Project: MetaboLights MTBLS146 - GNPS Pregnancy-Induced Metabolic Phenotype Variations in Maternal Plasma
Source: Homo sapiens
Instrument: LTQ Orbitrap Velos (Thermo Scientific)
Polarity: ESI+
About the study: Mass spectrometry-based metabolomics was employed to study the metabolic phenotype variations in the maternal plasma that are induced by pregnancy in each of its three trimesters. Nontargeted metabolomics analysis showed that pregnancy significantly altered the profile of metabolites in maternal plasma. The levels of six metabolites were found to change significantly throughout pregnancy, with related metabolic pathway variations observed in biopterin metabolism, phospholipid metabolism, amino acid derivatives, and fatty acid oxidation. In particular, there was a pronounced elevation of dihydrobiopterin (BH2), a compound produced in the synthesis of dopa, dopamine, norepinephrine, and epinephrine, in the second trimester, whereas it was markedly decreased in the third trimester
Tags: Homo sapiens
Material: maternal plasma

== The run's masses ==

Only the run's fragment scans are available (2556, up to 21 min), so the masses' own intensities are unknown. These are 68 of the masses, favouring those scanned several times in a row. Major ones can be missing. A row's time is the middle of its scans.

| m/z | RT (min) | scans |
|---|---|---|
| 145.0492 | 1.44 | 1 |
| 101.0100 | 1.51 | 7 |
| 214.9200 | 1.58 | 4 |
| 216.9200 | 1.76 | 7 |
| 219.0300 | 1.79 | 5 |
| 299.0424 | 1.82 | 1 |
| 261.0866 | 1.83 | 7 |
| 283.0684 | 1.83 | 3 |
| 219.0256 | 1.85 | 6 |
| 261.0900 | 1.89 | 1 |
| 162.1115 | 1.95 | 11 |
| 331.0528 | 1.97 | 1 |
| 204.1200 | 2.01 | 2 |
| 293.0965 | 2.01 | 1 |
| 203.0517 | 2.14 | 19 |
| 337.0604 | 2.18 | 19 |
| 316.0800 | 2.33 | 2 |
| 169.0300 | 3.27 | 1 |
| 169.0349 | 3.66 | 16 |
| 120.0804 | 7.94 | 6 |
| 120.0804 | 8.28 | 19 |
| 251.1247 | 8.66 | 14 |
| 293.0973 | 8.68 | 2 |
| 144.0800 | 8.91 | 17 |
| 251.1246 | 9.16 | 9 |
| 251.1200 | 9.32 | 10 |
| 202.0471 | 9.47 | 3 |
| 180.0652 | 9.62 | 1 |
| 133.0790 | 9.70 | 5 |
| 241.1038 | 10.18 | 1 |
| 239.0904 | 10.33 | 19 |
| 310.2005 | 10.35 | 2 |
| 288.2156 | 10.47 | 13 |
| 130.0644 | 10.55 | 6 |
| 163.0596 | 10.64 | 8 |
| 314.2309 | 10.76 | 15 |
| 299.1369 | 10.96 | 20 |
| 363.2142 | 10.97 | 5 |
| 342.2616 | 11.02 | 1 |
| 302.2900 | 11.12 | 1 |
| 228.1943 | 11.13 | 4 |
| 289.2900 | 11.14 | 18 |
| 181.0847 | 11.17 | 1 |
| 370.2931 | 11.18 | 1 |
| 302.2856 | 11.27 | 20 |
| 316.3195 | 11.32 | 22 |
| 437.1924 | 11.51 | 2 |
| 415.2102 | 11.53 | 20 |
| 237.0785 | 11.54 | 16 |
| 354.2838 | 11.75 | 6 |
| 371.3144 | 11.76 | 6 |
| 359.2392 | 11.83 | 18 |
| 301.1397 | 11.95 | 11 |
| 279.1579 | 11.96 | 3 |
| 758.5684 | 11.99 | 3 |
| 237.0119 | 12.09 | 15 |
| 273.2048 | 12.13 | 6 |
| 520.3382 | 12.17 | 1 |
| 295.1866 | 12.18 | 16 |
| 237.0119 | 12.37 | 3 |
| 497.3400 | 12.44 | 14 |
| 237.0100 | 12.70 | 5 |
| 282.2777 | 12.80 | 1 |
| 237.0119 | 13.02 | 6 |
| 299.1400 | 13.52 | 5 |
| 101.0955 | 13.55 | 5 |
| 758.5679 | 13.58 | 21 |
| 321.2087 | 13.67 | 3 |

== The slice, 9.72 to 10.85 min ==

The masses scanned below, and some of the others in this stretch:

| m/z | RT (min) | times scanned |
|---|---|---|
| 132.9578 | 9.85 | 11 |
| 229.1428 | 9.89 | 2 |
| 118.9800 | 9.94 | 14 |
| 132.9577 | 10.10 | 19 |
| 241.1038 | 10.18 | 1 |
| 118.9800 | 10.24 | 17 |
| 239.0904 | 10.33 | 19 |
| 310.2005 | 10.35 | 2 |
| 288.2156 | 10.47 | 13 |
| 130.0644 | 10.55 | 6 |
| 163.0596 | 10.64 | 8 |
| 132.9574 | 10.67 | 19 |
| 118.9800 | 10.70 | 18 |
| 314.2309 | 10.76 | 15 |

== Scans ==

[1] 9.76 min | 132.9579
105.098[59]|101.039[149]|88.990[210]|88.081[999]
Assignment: Reads as inorganic or metal-containing ion. A better scan would help confirm this.

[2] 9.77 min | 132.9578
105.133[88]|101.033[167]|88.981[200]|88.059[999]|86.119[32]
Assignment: Reads as inorganic or metal-containing ion. A better scan would help confirm this.

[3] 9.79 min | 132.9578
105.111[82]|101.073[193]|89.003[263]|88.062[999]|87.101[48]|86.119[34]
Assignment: Reads as inorganic or metal-containing ion. A better scan would help confirm this.

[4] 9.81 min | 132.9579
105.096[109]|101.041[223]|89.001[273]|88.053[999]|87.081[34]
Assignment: Reads as inorganic or metal-containing ion. A better scan would help confirm this.

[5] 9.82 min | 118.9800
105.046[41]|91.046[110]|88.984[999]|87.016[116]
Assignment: Reads as inorganic or metal-containing ion. A better scan would help confirm this.

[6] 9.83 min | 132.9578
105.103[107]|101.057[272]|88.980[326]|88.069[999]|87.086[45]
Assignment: Reads as inorganic or metal-containing ion. A better scan would help confirm this.

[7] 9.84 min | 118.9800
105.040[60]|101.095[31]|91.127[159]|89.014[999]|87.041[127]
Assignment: Reads as inorganic or metal-containing ion. A better scan would help confirm this.

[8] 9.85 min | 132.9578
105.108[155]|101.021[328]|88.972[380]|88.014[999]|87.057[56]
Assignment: Reads as inorganic or metal-containing ion. A better scan would help confirm this.

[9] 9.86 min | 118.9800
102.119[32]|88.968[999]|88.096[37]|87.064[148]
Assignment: Reads as inorganic or metal-containing ion. A better scan would help confirm this.

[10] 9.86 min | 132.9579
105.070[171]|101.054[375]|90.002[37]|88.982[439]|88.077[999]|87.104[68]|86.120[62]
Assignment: Reads as inorganic or metal-containing ion. A better scan would help confirm this.

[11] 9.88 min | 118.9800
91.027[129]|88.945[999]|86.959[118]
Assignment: Reads as inorganic or metal-containing ion.

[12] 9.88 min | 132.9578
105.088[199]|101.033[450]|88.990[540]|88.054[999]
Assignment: Reads as inorganic or metal-containing ion. A better scan would help confirm this.

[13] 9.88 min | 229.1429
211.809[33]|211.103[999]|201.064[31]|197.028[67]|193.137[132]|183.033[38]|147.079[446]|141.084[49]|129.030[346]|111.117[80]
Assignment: Tentative composition C12H21O4+. A better scan would help confirm this. Some main peaks are unassigned, so the spectrum may be mixed.

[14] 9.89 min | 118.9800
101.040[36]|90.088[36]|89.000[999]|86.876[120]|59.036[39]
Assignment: Reads as inorganic or metal-containing ion. A better scan would help confirm this.

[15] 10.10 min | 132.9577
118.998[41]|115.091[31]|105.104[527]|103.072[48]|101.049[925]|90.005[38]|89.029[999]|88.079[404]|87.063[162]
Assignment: Reads as inorganic or metal-containing ion. A better scan would help confirm this.

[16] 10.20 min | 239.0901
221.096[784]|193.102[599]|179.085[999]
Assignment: Tentative composition C12H15O5+. A better scan would help confirm this. Some main peaks are unassigned, so the spectrum may be mixed.

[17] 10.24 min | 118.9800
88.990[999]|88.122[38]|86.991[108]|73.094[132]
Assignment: Reads as inorganic or metal-containing ion. A better scan would help confirm this.

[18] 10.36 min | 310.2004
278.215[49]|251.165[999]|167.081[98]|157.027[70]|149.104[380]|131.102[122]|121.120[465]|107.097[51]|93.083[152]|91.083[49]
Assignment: C15H29NNaO4+; most likely C15H29NO4 as [M+Na]+. No structure assigned. Another ion of the same compound would help confirm this.
Peaks: 251.165: C15H23O3+

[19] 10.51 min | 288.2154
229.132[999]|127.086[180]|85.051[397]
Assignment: Tentative composition C15H30NO4+. A better scan would help confirm this.

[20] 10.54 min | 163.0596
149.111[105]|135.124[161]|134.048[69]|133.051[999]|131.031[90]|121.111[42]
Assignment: Tentative composition C6H11O5+. A better scan would help confirm this.
Peaks: 133.051: C5H9O4+ (CH2O lost)

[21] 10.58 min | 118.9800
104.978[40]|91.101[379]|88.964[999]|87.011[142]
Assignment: Reads as inorganic or metal-containing ion. A better scan would help confirm this.

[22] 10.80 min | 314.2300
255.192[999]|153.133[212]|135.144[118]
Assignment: Tentative composition C17H32NO4+. A better scan would help confirm this. Some main peaks are unassigned, so the spectrum may be mixed.

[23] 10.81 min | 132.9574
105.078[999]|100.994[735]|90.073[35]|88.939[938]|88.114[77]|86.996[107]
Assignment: Reads as inorganic or metal-containing ion. A better scan would help confirm this.

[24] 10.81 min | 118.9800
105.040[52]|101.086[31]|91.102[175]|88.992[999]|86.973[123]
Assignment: Reads as inorganic or metal-containing ion. A better scan would help confirm this.

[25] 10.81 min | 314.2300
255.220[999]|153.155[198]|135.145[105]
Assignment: Tentative composition C17H32NO4+. A better scan would help confirm this.

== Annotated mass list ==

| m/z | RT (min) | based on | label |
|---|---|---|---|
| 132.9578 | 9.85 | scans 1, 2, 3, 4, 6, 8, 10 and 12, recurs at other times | probably an inorganic or metal-containing ion (perhaps background, or a peak's tail) |
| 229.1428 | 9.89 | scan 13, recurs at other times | tentatively C12H21O4+ (the spectrum may be mixed) (perhaps background, or a peak's tail) |
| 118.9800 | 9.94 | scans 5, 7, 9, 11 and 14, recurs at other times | probably an inorganic or metal-containing ion (perhaps background, or a peak's tail) |
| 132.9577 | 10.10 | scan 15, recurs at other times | probably an inorganic or metal-containing ion (perhaps background, or a peak's tail) |
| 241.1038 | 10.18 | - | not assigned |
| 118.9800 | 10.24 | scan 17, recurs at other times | probably an inorganic or metal-containing ion (perhaps background, or a peak's tail) |
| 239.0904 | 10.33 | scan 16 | tentatively C12H15O5+ (the spectrum may be mixed) |
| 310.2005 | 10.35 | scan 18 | probably C15H29NO4 [M+Na]+ |
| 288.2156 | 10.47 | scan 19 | tentatively C15H30NO4+ |
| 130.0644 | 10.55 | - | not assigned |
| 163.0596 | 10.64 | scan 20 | tentatively C6H11O5+ |
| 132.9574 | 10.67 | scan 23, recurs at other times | probably an inorganic or metal-containing ion (perhaps background, or a peak's tail) |
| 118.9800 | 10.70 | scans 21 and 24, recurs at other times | probably an inorganic or metal-containing ion (perhaps background, or a peak's tail) |
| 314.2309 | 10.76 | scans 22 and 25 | tentatively C17H32NO4+ (the spectrum may be mixed) |